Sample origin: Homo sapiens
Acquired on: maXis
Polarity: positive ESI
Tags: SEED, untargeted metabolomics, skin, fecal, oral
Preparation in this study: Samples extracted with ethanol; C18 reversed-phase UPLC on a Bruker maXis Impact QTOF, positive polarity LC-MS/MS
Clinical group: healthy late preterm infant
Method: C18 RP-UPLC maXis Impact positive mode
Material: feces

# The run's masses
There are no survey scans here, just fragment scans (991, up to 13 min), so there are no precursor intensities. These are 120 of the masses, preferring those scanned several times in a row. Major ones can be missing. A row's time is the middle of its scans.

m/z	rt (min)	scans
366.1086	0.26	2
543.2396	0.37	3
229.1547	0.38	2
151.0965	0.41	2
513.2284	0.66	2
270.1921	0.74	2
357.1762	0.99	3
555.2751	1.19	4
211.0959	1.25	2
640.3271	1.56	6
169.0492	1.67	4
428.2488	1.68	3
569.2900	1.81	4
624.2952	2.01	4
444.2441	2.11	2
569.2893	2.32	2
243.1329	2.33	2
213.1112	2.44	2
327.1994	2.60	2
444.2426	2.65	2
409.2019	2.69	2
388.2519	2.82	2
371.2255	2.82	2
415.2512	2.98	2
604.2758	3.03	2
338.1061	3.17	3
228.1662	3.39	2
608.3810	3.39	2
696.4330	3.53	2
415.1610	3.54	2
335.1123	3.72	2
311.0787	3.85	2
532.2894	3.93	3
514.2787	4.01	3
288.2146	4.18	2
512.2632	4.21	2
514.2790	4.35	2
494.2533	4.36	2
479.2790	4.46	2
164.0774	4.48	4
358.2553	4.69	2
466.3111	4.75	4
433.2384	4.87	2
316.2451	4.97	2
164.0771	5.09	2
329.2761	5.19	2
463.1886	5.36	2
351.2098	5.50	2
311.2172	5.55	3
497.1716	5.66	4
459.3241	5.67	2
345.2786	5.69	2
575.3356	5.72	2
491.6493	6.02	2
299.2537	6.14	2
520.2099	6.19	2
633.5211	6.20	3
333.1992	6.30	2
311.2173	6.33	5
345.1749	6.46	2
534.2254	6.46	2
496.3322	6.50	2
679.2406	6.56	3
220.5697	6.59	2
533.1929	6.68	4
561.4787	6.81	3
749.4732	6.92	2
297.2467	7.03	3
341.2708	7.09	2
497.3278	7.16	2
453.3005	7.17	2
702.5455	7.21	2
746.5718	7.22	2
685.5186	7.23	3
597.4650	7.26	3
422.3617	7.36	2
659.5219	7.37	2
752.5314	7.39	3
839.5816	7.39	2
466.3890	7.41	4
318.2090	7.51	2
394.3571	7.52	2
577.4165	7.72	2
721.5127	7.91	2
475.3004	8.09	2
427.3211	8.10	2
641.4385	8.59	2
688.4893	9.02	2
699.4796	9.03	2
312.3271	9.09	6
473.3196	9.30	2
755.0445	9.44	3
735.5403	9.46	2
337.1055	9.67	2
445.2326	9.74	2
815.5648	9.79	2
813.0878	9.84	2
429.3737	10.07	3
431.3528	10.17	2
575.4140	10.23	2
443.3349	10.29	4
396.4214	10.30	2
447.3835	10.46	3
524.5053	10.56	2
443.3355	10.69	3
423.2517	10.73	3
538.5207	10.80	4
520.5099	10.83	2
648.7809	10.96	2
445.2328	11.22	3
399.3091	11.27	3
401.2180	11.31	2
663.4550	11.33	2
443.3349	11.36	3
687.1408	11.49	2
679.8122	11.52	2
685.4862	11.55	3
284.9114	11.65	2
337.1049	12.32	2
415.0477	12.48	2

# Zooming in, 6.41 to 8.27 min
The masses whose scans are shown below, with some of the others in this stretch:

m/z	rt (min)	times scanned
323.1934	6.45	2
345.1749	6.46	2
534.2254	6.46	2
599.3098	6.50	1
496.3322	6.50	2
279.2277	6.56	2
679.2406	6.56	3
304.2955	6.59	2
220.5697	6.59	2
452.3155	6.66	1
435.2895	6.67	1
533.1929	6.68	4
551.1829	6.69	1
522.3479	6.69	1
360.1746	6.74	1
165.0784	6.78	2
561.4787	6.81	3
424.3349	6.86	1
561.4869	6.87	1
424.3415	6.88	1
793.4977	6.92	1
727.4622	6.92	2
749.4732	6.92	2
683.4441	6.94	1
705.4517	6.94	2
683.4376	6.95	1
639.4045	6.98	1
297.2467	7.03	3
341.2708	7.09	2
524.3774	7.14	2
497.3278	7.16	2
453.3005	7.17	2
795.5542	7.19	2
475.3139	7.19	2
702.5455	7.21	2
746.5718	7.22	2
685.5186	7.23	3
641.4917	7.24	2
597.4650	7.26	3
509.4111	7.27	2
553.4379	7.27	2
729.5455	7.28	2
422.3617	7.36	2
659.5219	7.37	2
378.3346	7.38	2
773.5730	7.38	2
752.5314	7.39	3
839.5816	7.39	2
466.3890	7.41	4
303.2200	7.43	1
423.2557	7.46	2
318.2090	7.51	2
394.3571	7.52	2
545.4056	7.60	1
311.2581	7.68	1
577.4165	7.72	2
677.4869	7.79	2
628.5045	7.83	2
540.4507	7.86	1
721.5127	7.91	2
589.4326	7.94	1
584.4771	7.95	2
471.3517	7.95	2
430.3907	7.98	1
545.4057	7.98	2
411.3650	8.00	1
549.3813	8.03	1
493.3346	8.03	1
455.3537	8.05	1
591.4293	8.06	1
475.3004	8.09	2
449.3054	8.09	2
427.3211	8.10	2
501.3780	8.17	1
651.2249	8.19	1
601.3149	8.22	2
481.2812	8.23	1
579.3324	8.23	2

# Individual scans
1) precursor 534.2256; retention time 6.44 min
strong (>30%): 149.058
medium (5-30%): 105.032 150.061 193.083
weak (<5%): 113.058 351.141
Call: Likely formula C27H32O10 ([M+NH4]+, ion C27H36NO10+). A better scan would help confirm this.
Ranked candidates for C27H32O10 [M+NH4]+: 12% O=C(CCCC(=O)OCCOCCOC(=O)c1ccccc1)OCCOCCOC(=O)c1ccccc1 (in silico) | 88% not listed
Peaks: 105.032 C7H5O+ | 149.058 C9H9O2+ | 193.083 C11H13O3+

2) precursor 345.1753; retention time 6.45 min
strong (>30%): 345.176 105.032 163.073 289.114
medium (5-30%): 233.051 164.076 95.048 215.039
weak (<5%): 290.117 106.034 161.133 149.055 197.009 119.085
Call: Tentative composition C15H31NaO5P+. A better scan would help confirm this.
Ranked candidates for C15H31O5P [M+Na]+: 29% butyl 3-dibutoxyphosphorylpropanoate, CCCCOC(=O)CCP(=O)(OCCCC)OCCCC | 4% butyl 2-dibutoxyphosphorylpropanoate, CCCCOC(=O)C(C)P(=O)(OCCCC)OCCCC | 67% not listed
Peaks: 161.133 C12H17+ | 289.114 C11H23NaO5P+ | 345.176 C15H31NaO5P+ (precursor)

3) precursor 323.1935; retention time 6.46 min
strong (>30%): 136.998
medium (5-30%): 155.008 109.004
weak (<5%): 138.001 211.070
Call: Tentative composition C15H32O5P+. A better scan would help confirm this.
Ranked candidates for C15H31O5P [M+H]+: 31% butyl 3-dibutoxyphosphorylpropanoate, CCCCOC(=O)CCP(=O)(OCCCC)OCCCC | 69% not listed
Peaks: 109.004 C2H6O3P+ | 136.998 C3H6O4P+

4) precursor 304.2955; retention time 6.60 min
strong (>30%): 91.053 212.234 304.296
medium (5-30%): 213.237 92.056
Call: Tentative composition C21H38N+. A better scan would help confirm this.

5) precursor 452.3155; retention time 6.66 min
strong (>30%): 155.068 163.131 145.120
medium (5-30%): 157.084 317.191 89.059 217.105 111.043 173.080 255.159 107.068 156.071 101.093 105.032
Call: [M+NH4]+ of C22H42O8; probably Bis[2-(2-butoxyethoxy)ethyl] hexandioate, CCCCOCCOCCOC(=O)CCCCC(=O)OCCOCCOCCCC or a near isomer. A better scan would help confirm this.
Ranked candidates for C22H42O8 [M+NH4]+: 45% Bis[2-(2-butoxyethoxy)ethyl] hexandioate, CCCCOCCOCCOC(=O)CCCCC(=O)OCCOCCOCCCC | 3% bis[2-(2-butoxyethoxy)ethyl] 2-propylpropanedioate, CCCCOCCOCCOC(=O)C(CCC)C(=O)OCCOCCOCCCC | 3% bis[2-(2-butoxyethoxy)ethyl] 3-methylpentanedioate, CCCCOCCOCCOC(=O)CC(C)CC(=O)OCCOCCOCCCC | 49% not listed
Peaks: 89.059 C4H9O2+ | 105.032 C7H5O+ | 111.043 C6H7O2+ | 155.068 C8H11O3+ | 157.084 C8H13O3+ | 163.131 C8H19O3+ | 173.080 C8H13O4+ | 217.105 C10H17O5+

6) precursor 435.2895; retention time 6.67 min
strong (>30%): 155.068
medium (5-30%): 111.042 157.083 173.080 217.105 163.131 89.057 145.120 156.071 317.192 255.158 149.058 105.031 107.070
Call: Elutes with scan 5, and the two masses fit one molecule, C22H42O8, as [M+NH4]+ there and [M+H]+ here. The ion is then C22H43O8+.
Peaks: 107.070 C4H11O3+ | 111.042 C6H7O2+ | 149.058 C9H9O2+ | 155.068 C8H11O3+ | 163.131 C8H19O3+ | 173.080 C8H13O4+ | 217.105 C10H17O5+ | 317.192 C16H29O6+

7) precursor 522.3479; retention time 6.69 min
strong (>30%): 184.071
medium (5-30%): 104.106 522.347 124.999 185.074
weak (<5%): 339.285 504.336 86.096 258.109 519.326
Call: Tentative composition C26H53NO7P+. A better scan would help confirm this.
Peaks: 104.106 C5H14NO+ | 124.999 C2H6O4P+ | 184.071 C5H15NO4P+

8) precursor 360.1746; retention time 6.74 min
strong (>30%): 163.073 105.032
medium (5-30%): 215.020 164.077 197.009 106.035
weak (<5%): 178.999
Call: The ion is C20H26NO5+. Class: Benzene and substituted derivatives.
Peaks: 105.032 C7H5O+

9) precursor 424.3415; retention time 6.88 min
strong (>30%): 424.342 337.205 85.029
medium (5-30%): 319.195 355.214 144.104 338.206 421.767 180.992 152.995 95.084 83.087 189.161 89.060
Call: The ion is C25H46NO4+. Some main peaks are unassigned, so the spectrum may be mixed.

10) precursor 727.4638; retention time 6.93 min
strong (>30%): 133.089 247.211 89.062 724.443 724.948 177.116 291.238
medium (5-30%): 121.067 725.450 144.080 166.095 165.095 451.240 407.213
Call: Tentative composition C37H68NaO12+. This ion alone may not settle the call.

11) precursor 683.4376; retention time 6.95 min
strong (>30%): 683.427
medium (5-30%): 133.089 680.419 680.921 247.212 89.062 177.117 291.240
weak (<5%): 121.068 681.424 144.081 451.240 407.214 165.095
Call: Tentative composition C35H64NaO11+. A better scan would help confirm this.

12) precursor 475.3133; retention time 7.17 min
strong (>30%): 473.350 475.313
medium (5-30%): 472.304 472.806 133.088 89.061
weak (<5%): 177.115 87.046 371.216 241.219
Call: Tentative composition C27H43N2O5+. This spectrum alone may not be enough to confirm it. Some main peaks are unassigned, so the spectrum may be mixed.

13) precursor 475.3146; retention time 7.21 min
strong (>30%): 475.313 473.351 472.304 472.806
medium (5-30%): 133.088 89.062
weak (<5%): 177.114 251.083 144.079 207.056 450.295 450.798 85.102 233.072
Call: Tentative composition C27H43N2O5+. This spectrum alone may not be enough to confirm it.

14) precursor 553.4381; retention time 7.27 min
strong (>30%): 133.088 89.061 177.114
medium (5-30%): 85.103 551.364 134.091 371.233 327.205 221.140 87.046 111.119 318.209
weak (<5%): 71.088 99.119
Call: Tentative composition C28H61N2O8+. This ion alone may not settle the call.

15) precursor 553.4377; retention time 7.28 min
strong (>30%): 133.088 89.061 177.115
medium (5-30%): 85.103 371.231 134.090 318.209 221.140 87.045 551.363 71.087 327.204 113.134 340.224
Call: Tentative composition C28H61N2O8+. This ion alone may not settle the call.
Peaks: 71.087 C5H11+ | 87.045 C4H7O2+ | 327.204 C14H31O8+

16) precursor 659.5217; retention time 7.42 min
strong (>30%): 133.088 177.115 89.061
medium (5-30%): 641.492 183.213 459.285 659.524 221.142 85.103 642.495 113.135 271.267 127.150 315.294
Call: Tentative composition C39H72NaO6+. This spectrum alone may not be enough to confirm it. Some main peaks are unassigned, so the spectrum may be mixed.

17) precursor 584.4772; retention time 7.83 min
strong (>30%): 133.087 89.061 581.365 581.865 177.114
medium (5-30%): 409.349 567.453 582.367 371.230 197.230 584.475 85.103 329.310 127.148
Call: Tentative composition C30H66NO9+. A better scan would help confirm this.
Ranked candidates for C30H62O9 [M+NH4]+: 37% CCCCCCCCCCCCCCOCCOCCOCCOCCOCCOCCOCCOCCO | 63% not listed
Peaks: 85.103 C6H13+ | 89.061 C4H9O2+ | 127.148 C9H19+ | 133.087 C6H13O3+ | 177.114 C8H17O4+ | 371.230 C16H35O9+ | 584.475 C30H66NO9+ (precursor)

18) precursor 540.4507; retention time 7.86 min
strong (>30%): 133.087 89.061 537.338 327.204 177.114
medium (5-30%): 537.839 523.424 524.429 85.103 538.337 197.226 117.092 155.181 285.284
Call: Likely formula C28H58O8 ([M+NH4]+, ion C28H62NO8+).
Ranked candidates for C28H58O8 [M+NH4]+: 39% CCCCCCCCCCCCCCOCCOCCOCCOCCOCCOCCOCCO | 14% CCCCCCCCOCCOCCOCCOCCOCCOCCOCCOCCCCCC | 4% CCCCCCCOCCOCCOCCOCCOCCOCCOCCOCCCCCCC | 43% not listed
Peaks: 85.103 C6H13+ | 117.092 C6H13O2+ | 197.226 C14H29+ | 327.204 C14H31O8+ | 523.424 C28H59O8+

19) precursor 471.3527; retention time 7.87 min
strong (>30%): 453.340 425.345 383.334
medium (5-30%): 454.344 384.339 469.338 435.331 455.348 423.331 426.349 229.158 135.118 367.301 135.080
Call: Tentative composition C29H47N2O3+. A better scan would help confirm this.

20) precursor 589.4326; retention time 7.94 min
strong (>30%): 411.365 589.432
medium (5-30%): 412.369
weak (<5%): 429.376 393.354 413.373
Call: Tentative composition C30H62NaO9+. This ion alone may not settle the call.

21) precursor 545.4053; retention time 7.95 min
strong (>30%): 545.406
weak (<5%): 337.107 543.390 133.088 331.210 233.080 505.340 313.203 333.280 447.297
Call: Tentative composition C28H58NaO8+. This ion alone may not settle the call.

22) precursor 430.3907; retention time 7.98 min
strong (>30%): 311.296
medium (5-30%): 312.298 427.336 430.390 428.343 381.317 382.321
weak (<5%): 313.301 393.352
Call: [M]+ of C25H52NO4; a weak lead is bis(2-hydroxyethyl)-methyl-(2-octadecanoyloxyethyl)azanium, CCCCCCCCCCCCCCCCCC(=O)OCC[N+](C)(CCO)CCO or something close to it. A better scan would help confirm this.
Peaks: 311.296 C20H39O2+ | 430.390 C25H52NO4+ (precursor)

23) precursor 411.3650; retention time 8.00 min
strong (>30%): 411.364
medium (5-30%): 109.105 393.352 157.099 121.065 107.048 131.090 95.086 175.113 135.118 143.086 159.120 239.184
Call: Tentative composition C29H47O+. A better scan would help confirm this.
Ranked candidates for C29H46O [M+H]+: 6% CCC(C=CC(C)C1CCC2C3CC(=O)C4CC=CCC4(C)C3CCC12C)C(C)C | 6% CCC(C=CC(C)C1CCC2C3CC(=O)C45CC4CCC5(C)C3CCC12C)C(C)C | 6% 7-dehydroporiferasterol, CCC(C=CC(C)C1CCC2C3=CC=C4CC(O)CCC4(C)C3CCC21C)C(C)C | 3% Stigmasta-4,6-dien-3-one, CCC(CCC(C)C1CCC2C3C=CC4=CC(=O)CCC4(C)C3CCC12C)C(C)C | 79% not listed
Peaks: 95.086 C7H11+ | 107.048 C7H7O+ | 121.065 C8H9O+ | 135.118 C10H15+ | 143.086 C11H11+ | 157.099 C12H13+ | 175.113 C12H15O+ | 393.352 C29H45+ | 411.364 C29H47O+ (precursor)

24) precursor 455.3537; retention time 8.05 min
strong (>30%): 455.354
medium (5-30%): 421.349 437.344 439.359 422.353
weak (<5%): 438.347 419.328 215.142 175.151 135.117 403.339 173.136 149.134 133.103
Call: The ion is C30H47O3+. A better scan would help confirm this.

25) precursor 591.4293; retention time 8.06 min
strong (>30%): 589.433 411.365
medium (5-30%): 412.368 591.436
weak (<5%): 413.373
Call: Tentative composition C35H59O7+. A better scan would help confirm this. Some main peaks are unassigned, so the spectrum may be mixed.

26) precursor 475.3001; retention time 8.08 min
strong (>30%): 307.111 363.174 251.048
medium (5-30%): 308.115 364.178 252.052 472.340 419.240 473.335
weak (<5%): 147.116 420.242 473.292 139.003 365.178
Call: Likely formula C28H43O4P ([M+H]+, ion C28H44O4P+). Class: Organic phosphoric acids and derivatives.
Peaks: 147.116 C11H15+ | 307.111 C16H20O4P+ | 363.174 C20H28O4P+

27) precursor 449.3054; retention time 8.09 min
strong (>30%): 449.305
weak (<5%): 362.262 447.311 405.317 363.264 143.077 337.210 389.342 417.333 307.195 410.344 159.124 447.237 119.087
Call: Tentative composition C28H42NaO3+. This ion alone may not settle the call.

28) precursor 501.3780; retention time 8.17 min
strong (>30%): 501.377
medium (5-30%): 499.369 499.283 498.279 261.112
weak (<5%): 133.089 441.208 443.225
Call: Tentative composition C26H54NaO7+. This ion alone may not settle the call.

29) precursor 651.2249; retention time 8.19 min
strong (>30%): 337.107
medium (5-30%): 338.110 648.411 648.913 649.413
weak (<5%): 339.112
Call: Tentative composition C36H36NaO10+. A better scan would help confirm this.

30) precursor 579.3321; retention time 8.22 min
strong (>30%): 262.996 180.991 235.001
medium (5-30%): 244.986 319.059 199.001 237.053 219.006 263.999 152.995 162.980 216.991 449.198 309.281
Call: Tentative composition C28H52O10P+. A better scan would help confirm this.

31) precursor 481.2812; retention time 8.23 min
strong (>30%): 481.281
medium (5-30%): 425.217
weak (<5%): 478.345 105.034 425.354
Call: Tentative composition C32H37N2O2+. A better scan would help confirm this.
Ranked candidates for C32H36N2O2 [M+H]+: 6% 4-[4-(4-butoxyanilino)phenyl]-N-(4-butoxyphenyl)aniline, CCCCOc1ccc(Nc2ccc(-c3ccc(Nc4ccc(OCCCC)cc4)cc3)cc2)cc1 | 5% CCCCn1c2cc3c(=O)c4c(C)cc(C)cc4n(CCCC)c3cc2c(=O)c2c(C)cc(C)cc21 | 3% 2,5,9-tributyl-12H-quinolino[2,3-b]acridine-7,14-dione, CCCCc1ccc2[nH]c3cc4c(=O)c5cc(CCCC)ccc5n(CCCC)c4cc3c(=O)c2c1 | 86% not listed
Peaks: 105.034 C7H5O+ | 425.217 C28H29N2O2+ | 481.281 C32H37N2O2+ (precursor)

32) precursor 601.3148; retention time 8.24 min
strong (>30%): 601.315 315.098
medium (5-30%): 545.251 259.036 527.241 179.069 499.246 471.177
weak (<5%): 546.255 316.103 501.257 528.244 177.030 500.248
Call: Tentative composition C28H51NaO10P+. A better scan would help confirm this.
Peaks: 471.177 C20H33NaO9P+ | 527.241 C24H41NaO9P+ | 545.251 C24H43NaO10P+ | 601.315 C28H51NaO10P+ (precursor)

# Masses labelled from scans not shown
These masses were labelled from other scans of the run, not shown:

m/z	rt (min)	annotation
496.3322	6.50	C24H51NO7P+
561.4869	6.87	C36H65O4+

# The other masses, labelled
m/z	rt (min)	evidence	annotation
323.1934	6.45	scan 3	tentatively C15H32O5P+
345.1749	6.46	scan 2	tentatively C15H31NaO5P+
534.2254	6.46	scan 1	probably C27H32O10 [M+NH4]+
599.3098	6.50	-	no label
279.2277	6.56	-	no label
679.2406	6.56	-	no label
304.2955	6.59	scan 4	tentatively C21H38N+
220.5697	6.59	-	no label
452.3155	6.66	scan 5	likely Bis[2-(2-butoxyethoxy)ethyl] hexandioate or an isomer, C22H42O8 [M+NH4]+, usually a lab contaminant
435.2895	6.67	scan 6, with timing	probably [M+H]+ of the molecule that gives 452.3155 (likely Bis[2-(2-butoxyethoxy)ethyl] hexandioate or an isomer), usually a lab contaminant
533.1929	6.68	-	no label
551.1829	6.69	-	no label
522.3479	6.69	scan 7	tentatively C26H53NO7P+
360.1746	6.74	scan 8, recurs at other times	C20H26NO5+ (perhaps background, or a peak's tail)
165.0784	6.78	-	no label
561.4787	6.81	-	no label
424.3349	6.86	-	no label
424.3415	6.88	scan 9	probably C25H46NO4+ (the spectrum may be mixed)
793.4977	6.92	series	probably an ethoxylated polymer, in a series 44.026 Da apart in neutral mass
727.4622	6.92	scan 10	tentatively C37H68NaO12+, in a PEG-type series, so probably a contaminant
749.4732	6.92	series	probably an ethoxylated polymer, in a series 44.026 Da apart in neutral mass
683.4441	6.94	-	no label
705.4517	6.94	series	probably an ethoxylated polymer, in a series 44.026 Da apart in neutral mass
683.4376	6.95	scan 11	tentatively C35H64NaO11+, in a PEG-type series, so probably a contaminant
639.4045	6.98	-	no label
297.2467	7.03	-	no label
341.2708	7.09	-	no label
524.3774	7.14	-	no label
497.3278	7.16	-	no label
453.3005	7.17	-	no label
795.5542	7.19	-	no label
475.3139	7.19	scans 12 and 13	tentatively C27H43N2O5+ (the spectrum may be mixed)
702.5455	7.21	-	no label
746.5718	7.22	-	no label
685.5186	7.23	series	probably an ethoxylated polymer, in a series 44.026 Da apart in neutral mass
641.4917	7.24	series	probably an ethoxylated polymer, in a series 44.026 Da apart in neutral mass
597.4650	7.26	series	probably an ethoxylated polymer, in a series 44.026 Da apart in neutral mass
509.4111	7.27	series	probably an ethoxylated polymer, in a series 44.026 Da apart in neutral mass
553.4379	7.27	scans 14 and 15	tentatively C28H61N2O8+
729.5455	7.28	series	probably an ethoxylated polymer, in a series 44.026 Da apart in neutral mass
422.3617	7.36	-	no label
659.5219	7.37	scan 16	tentatively C39H72NaO6+ (the spectrum may be mixed)
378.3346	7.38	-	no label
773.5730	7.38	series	probably an ethoxylated polymer, in a series 44.026 Da apart in neutral mass
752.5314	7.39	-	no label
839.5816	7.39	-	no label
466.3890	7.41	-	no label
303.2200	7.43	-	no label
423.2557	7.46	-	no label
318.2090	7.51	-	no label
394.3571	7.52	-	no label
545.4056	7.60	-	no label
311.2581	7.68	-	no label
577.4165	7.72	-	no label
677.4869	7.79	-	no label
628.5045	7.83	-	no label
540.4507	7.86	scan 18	probably C28H58O8 [M+NH4]+
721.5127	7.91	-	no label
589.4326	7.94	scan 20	tentatively C30H62NaO9+
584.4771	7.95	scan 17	tentatively C30H66NO9+
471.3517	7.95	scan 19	tentatively C29H47N2O3+
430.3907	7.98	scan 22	tentatively bis(2-hydroxyethyl)-methyl-(2-octadecanoyloxyethyl)azanium or an isomer, C25H52NO4 [M]+, usually a lab contaminant
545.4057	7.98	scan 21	tentatively C28H58NaO8+
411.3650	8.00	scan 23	tentatively C29H47O+
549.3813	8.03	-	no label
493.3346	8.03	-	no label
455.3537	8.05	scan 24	probably C30H47O3+
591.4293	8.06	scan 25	tentatively C35H59O7+ (the spectrum may be mixed)
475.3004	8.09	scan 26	probably C28H43O4P [M+H]+
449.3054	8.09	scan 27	tentatively C28H42NaO3+
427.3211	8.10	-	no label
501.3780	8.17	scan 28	tentatively C26H54NaO7+
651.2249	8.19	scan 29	tentatively C36H36NaO10+
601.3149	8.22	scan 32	tentatively C28H51NaO10P+
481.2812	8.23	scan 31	tentatively C32H37N2O2+
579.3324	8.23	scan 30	tentatively C28H52O10P+

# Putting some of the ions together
- At 6.66 min, 2 masses probably come from one molecule, likely Bis[2-(2-butoxyethoxy)ethyl] hexandioate or an isomer (C22H42O8), usually a lab contaminant: 452.3155 [M+NH4]+ and 435.2895 [M+H]+.